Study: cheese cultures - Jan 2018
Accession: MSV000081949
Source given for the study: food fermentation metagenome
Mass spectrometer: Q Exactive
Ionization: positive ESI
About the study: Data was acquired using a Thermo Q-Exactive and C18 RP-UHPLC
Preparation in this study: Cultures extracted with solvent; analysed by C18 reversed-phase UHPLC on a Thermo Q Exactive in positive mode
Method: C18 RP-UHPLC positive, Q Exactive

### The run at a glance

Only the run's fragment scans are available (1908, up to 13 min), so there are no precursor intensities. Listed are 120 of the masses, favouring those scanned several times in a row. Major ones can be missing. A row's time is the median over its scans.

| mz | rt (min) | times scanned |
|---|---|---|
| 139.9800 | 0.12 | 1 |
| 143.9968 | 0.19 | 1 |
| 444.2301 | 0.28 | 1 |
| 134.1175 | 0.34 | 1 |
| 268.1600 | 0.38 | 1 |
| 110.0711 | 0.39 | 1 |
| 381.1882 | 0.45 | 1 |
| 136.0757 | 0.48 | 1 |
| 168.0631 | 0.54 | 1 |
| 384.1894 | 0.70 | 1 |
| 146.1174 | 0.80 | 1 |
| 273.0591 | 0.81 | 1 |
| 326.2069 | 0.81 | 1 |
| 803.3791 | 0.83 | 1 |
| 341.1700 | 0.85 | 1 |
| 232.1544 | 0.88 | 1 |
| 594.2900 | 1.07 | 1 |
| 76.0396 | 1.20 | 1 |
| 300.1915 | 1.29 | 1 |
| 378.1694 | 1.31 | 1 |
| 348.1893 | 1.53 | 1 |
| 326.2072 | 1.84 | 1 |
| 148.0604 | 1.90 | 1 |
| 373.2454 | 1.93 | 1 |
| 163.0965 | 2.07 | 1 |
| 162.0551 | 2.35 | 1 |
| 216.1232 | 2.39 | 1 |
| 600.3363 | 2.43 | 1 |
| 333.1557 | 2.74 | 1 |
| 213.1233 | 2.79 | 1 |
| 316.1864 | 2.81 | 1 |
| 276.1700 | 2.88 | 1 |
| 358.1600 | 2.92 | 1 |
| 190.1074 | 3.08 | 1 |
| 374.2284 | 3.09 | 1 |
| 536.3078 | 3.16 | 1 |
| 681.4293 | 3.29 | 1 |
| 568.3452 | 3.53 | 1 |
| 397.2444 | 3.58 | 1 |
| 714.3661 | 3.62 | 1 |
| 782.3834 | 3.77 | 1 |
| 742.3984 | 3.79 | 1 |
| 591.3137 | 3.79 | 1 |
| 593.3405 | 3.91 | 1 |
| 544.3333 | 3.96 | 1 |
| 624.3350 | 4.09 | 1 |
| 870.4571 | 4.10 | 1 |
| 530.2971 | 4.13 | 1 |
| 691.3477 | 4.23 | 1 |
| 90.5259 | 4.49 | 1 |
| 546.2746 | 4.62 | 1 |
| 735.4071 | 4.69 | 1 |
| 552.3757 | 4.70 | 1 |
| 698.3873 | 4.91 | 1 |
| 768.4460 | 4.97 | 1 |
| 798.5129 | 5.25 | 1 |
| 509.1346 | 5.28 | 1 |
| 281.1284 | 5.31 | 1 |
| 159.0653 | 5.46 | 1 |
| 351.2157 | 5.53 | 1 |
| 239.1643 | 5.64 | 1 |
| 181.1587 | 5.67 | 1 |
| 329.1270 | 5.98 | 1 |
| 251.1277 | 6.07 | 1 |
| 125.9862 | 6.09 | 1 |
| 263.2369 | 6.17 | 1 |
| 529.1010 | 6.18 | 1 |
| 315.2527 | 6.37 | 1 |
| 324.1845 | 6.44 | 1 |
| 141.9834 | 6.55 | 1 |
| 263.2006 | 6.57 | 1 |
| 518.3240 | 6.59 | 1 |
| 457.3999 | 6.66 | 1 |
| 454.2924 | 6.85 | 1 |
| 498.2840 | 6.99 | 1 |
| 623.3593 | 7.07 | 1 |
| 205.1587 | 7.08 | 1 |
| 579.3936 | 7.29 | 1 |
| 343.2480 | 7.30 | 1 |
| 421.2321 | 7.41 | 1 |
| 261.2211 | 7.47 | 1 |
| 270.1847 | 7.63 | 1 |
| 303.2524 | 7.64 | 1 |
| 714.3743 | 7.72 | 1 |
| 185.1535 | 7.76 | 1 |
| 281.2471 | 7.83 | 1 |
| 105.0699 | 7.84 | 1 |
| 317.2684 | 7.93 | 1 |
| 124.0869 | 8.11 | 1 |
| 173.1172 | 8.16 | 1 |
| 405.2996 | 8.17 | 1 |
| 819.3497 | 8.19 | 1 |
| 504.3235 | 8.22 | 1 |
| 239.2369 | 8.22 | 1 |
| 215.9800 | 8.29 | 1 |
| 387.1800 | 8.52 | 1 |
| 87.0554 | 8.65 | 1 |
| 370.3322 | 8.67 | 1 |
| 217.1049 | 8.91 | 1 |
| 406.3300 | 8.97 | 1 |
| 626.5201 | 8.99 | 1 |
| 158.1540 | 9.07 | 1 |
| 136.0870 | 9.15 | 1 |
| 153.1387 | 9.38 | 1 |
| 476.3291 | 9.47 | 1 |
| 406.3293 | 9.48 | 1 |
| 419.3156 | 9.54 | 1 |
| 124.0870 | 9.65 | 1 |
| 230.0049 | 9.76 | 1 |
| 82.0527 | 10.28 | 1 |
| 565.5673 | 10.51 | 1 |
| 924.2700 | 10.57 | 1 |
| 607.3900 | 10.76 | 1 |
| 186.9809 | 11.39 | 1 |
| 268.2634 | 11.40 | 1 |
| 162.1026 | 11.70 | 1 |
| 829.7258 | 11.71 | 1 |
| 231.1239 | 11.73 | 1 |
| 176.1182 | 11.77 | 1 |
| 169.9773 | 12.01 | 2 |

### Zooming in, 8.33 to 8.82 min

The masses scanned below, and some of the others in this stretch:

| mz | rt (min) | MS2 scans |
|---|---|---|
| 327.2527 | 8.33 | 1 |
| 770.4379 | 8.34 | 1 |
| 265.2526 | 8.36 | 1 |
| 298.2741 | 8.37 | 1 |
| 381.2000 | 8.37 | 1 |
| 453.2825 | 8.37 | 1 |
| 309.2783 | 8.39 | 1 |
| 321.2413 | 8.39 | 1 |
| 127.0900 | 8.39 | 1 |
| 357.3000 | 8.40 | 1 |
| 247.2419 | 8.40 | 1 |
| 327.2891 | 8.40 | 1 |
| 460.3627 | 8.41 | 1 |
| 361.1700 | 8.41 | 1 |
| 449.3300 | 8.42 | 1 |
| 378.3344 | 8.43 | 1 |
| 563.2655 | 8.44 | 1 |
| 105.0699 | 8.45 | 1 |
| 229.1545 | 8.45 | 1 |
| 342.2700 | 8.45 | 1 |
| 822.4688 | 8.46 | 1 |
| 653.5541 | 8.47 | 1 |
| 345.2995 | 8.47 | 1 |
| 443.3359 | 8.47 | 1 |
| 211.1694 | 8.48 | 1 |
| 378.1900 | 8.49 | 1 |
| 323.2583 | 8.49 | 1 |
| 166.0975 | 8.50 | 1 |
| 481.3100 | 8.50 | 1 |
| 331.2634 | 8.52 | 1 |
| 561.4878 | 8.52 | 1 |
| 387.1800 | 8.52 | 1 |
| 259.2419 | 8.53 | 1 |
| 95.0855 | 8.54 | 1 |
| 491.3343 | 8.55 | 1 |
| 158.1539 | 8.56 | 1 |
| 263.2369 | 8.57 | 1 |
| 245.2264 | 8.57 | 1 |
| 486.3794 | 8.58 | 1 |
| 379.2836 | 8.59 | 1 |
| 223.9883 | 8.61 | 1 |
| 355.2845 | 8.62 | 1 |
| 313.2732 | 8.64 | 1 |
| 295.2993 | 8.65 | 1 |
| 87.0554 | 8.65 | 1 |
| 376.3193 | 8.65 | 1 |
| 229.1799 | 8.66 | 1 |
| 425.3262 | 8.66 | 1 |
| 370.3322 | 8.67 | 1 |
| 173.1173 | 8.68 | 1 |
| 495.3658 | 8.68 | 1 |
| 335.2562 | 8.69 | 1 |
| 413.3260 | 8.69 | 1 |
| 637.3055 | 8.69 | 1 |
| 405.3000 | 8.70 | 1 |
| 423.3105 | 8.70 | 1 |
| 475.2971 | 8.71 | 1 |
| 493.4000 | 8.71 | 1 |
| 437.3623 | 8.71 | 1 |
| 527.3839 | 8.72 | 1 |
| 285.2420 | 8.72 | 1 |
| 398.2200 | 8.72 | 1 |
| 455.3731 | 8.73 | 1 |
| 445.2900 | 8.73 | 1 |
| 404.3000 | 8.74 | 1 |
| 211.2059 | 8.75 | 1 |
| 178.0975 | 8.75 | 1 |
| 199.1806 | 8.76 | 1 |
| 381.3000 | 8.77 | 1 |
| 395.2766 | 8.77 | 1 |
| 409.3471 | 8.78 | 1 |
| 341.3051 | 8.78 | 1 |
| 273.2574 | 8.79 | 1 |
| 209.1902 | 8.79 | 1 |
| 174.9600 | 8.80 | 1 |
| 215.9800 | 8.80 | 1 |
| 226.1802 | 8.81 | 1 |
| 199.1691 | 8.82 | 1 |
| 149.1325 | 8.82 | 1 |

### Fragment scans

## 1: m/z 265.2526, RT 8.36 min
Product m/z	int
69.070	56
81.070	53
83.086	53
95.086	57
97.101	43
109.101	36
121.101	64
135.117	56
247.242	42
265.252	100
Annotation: The ion is C18H33O+. Likely class: Fatty Acyls.

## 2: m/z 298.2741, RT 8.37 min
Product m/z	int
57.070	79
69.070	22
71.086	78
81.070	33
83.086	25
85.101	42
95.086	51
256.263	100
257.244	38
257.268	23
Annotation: The ion is C18H36NO2+.

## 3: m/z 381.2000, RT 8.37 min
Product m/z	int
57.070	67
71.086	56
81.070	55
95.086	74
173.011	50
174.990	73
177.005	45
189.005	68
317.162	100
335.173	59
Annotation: By mass alone: 95.086 C7H11+, 81.070 C6H9+, 71.086 C5H11+, 57.070 C4H9+.

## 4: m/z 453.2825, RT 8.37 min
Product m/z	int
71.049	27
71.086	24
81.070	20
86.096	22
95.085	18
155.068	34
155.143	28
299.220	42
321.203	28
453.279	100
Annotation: By mass alone: 95.085 C7H11+, 86.096 C5H12N+, 81.070 C6H9+, 71.086 C5H11+, 71.049 C4H7O+.

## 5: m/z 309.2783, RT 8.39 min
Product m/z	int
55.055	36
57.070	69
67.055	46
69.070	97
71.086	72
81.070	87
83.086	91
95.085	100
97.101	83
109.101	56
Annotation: The ion is C20H37O2+.

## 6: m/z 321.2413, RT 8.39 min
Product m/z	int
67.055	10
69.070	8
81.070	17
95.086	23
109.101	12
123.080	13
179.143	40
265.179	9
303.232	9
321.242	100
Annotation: The ion is C20H33O3+.

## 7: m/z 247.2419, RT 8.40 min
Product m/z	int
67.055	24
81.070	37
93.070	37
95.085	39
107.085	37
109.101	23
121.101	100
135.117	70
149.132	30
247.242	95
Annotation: The ion is C18H31+.

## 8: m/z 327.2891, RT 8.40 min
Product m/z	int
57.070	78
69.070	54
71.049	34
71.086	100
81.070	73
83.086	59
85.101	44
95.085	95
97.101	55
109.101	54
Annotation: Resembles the [M+H-H2O]+ spectrum of MG 14:0 (m/z 285.2424); the precursor differs by +C3H6. 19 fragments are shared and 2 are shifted. That gives C20H39O3+. Most simply C3H6 more (longer chain), position undetermined. Treat the relationship as a lead only.

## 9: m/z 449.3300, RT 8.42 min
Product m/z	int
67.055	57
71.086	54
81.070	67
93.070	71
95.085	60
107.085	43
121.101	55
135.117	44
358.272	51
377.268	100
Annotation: By mass alone: 121.101 C9H13+, 95.085 C7H11+, 93.070 C7H9+, 81.070 C6H9+, 67.055 C5H7+.

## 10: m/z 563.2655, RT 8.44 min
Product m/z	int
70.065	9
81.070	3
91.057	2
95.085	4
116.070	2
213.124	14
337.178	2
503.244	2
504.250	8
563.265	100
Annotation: Precursor loses C2H4O2 to 503.244. By mass alone: 116.070 C5H10NO2+, 95.085 C7H11+, 81.070 C6H9+, 70.065 C4H8N+.

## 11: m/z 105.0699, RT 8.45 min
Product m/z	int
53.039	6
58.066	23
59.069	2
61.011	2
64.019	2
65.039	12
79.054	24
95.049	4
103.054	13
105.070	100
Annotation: The ion is C8H9+.

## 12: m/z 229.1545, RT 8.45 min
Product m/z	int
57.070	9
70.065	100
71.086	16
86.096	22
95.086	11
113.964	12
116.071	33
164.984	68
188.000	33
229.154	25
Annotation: C11H21N2O3+; most likely C11H20N2O3 as [M+H]+. No structure assigned. Likely class: Carboxylic acids and derivatives.

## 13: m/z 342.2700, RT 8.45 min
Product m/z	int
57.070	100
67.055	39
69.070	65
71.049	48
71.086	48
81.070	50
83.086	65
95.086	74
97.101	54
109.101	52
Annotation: By mass alone: 97.101 C7H13+, 95.086 C7H11+, 83.086 C6H11+, 69.070 C5H9+, 57.070 C4H9+.

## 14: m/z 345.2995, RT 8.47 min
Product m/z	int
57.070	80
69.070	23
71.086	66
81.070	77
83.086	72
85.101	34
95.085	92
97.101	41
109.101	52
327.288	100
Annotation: Probably MG 17:0, C20H40O4, as [M+H]+.

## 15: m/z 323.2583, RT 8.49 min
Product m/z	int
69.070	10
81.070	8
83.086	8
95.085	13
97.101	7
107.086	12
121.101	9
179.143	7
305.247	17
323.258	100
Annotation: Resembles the [M+H-H2O]+ spectrum of FA 18:1 (m/z 265.2526); the precursor differs by +C2H2O2. (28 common, 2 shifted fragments) Ion formula C20H35O3+. The formula is firmer than the structure.

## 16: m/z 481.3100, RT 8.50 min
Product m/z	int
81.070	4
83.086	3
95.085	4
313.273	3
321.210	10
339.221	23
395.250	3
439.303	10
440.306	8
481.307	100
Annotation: By mass alone: 95.085 C7H11+, 83.086 C6H11+, 81.070 C6H9+.

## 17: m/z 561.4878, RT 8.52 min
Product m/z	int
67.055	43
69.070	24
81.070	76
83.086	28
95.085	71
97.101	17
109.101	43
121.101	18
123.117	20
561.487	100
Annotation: The ion is C36H65O4+.

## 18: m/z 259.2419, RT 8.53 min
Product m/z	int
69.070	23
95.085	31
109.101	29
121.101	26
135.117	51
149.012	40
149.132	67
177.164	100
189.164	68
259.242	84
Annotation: The ion is C19H31+.

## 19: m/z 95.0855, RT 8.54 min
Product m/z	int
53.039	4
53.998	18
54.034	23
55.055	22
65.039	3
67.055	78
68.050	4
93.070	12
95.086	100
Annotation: The ion is C7H11+. A better scan would help confirm this.
Ranked candidates for C7H12O [M+H-H2O]+:
  2E,4Z-Heptadien-1-ol, CCC=CC=CCO 0.12
  other 0.88

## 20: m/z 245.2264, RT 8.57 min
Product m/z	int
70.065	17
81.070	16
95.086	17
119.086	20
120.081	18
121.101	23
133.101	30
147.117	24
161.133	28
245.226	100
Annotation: By mass alone: 161.133 C12H17+, 147.117 C11H15+, 133.101 C10H13+, 121.101 C9H13+, 119.086 C9H11+.

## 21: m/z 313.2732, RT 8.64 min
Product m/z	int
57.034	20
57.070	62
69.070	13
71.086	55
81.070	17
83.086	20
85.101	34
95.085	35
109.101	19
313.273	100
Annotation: The ion is C19H37O3+. Likely class: Glycerolipids.

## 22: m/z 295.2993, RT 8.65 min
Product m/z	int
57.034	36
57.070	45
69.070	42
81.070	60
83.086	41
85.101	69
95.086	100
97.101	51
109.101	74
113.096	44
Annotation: The ion is C20H39O+.

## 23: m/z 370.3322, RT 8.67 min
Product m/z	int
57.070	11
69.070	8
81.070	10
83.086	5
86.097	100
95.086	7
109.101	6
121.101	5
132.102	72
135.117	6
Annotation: C22H44NO3+; most likely C22H43NO3 as [M+H]+. No structure assigned. Likely class: Carboxylic acids and derivatives.

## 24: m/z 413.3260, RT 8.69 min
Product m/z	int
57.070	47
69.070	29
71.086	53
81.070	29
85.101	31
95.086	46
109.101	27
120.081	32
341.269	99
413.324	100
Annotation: Candidate ion formulas, none certain: C24H45O5+, score 0.85. Top candidate: [M+H]+ of C24H44O5. By mass alone: 95.086 C7H11+, 85.101 C6H13+, 71.086 C5H11+, 57.070 C4H9+.

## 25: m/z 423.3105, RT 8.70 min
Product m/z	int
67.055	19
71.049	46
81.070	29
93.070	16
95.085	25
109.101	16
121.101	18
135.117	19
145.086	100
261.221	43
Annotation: The ion is C25H43O5+.

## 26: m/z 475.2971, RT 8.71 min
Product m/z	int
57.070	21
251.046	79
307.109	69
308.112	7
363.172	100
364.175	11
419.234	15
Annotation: C28H44O4P+; most likely C28H43O4P as [M+H]+. No structure assigned. Likely class: Organic phosphoric acids and derivatives.

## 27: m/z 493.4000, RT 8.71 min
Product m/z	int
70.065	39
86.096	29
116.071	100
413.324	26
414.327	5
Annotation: C29H53N2O4+; most likely C29H52N2O4 as [M+H]+. No structure assigned. Likely class: Carboxylic acids and derivatives.

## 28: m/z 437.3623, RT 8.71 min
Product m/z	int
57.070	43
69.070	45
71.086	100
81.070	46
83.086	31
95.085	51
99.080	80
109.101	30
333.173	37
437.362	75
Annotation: C27H49O4+; most likely C27H50O5 as [M+H-H2O]+. No structure assigned.

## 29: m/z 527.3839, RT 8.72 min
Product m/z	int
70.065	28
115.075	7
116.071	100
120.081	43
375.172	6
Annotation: C32H51N2O4+; most likely C32H50N2O4 as [M+H]+. No structure assigned. Likely class: Carboxylic acids and derivatives.
Ranked candidates for C32H50N2O4 [M+H]+:
  CCCCCCCCC=CCCCCCCCC(=O)NC(Cc1ccccc1)C(=O)N1CCCC1C(=O)O (in silico) 0.21
  other 0.79

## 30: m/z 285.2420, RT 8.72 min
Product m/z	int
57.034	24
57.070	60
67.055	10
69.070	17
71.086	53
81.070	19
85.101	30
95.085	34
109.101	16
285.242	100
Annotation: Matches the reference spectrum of MG 14:0: C17H34O4, ion [M+H-H2O]+. Branching and the place of the chain on the backbone are not determined. Belongs to monoacylglycerol.

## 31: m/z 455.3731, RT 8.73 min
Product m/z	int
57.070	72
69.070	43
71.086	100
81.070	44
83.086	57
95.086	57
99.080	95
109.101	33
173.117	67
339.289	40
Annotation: Appears at about the same time as scan 28, and the two masses fit one molecule, C27H50O5, as [M+H-H2O]+ there and [M+H]+ here. Going by this scan only: By mass alone: 99.080 C6H11O+, 95.086 C7H11+, 83.086 C6H11+, 71.086 C5H11+, 57.070 C4H9+.

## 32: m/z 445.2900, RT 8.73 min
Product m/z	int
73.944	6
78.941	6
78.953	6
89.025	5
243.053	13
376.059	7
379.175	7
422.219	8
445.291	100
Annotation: Best ion formula, uncertain: C25H42NaO5+. Another ion of the same compound would help confirm this.

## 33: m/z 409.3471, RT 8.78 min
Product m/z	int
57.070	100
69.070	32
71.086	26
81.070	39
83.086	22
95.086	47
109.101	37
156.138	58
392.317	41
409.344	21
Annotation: Best ion formula, uncertain: C29H45O+. Another ion of the same compound would help confirm this.

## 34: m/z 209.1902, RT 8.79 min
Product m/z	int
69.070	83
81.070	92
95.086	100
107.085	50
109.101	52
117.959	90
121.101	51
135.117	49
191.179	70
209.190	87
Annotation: Tentatively the lipid FA 14:1 (C14H26O2, [M+H-H2O]+).

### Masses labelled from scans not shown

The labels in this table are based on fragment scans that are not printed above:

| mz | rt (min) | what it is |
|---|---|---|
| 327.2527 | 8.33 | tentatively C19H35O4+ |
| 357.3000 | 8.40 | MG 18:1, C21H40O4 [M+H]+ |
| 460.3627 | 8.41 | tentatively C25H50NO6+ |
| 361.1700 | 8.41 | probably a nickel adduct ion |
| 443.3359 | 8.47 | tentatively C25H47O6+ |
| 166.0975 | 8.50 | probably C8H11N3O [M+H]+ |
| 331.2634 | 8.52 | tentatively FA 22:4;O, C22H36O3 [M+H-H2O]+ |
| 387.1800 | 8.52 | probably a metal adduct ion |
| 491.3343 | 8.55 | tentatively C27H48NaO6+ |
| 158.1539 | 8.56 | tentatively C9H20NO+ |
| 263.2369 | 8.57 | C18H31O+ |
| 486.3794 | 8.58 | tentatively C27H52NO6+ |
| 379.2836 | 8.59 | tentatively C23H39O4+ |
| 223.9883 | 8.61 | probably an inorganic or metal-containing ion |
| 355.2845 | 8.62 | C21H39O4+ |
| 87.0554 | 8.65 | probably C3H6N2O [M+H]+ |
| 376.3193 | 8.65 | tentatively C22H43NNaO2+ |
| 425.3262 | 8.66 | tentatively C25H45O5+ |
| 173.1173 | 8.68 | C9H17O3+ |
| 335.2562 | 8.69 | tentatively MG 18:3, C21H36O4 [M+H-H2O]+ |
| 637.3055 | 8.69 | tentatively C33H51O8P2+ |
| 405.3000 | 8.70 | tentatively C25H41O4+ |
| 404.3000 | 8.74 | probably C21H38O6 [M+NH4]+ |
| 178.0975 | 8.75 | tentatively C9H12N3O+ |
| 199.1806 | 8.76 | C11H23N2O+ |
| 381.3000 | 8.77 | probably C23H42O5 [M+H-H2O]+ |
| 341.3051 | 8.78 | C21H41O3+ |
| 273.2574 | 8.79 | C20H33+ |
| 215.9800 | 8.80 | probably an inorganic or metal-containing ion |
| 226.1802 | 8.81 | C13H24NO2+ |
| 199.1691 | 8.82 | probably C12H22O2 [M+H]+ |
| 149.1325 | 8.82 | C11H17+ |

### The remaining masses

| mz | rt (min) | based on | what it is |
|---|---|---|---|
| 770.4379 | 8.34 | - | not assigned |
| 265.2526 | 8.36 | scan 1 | C18H33O+ |
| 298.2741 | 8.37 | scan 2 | C18H36NO2+ |
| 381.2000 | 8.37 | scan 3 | not assigned |
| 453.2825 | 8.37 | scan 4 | not assigned |
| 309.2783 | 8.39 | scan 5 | C20H37O2+ |
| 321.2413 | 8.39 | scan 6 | C20H33O3+ |
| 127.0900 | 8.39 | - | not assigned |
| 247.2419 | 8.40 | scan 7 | C18H31+ |
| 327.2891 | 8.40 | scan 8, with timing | probably [M+H-H2O]+ of the molecule that gives 345.2995 (likely MG 17:0) |
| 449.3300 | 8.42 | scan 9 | not assigned |
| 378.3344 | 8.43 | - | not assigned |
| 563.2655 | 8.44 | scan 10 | not assigned |
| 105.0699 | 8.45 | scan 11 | C8H9+ |
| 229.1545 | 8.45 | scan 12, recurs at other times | probably C11H20N2O3 [M+H]+ (perhaps background, or a peak's tail) |
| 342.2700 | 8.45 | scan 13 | not assigned |
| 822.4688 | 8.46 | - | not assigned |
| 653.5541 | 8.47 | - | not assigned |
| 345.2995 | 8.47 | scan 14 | likely MG 17:0, C20H40O4 [M+H]+ |
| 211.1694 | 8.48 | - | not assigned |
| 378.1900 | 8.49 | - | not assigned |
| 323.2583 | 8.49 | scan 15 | C20H35O3+ |
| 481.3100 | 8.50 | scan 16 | not assigned |
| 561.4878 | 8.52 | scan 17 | C36H65O4+ |
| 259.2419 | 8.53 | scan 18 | C19H31+ |
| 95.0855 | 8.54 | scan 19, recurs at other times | probably C7H11+ (perhaps background, or a peak's tail) |
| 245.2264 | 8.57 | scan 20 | not assigned |
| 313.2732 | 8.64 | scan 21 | C19H37O3+ |
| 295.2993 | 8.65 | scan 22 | C20H39O+ |
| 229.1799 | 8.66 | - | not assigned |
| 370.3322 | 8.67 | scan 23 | probably C22H43NO3 [M+H]+ |
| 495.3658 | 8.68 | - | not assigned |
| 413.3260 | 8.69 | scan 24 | not assigned |
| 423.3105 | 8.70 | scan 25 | C25H43O5+ |
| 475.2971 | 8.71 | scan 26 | probably C28H43O4P [M+H]+ |
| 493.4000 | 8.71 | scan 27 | probably C29H52N2O4 [M+H]+ |
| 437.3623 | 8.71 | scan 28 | probably C27H50O5 [M+H-H2O]+ |
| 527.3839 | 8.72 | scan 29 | probably C32H50N2O4 [M+H]+ |
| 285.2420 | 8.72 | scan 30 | putatively MG 14:0, C17H34O4 [M+H-H2O]+ |
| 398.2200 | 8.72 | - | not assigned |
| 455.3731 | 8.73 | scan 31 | not assigned |
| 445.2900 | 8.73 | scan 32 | tentatively C25H42NaO5+ |
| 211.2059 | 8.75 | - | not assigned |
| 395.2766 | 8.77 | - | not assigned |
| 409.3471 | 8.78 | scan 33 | tentatively C29H45O+ |
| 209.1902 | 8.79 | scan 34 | tentatively FA 14:1, C14H26O2 [M+H-H2O]+ |
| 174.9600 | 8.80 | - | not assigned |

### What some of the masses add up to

- At 8.47 min, 2 masses probably come from one molecule, likely MG 17:0 (C20H40O4): 345.2995 [M+H]+ and 327.2891 [M+H-H2O]+.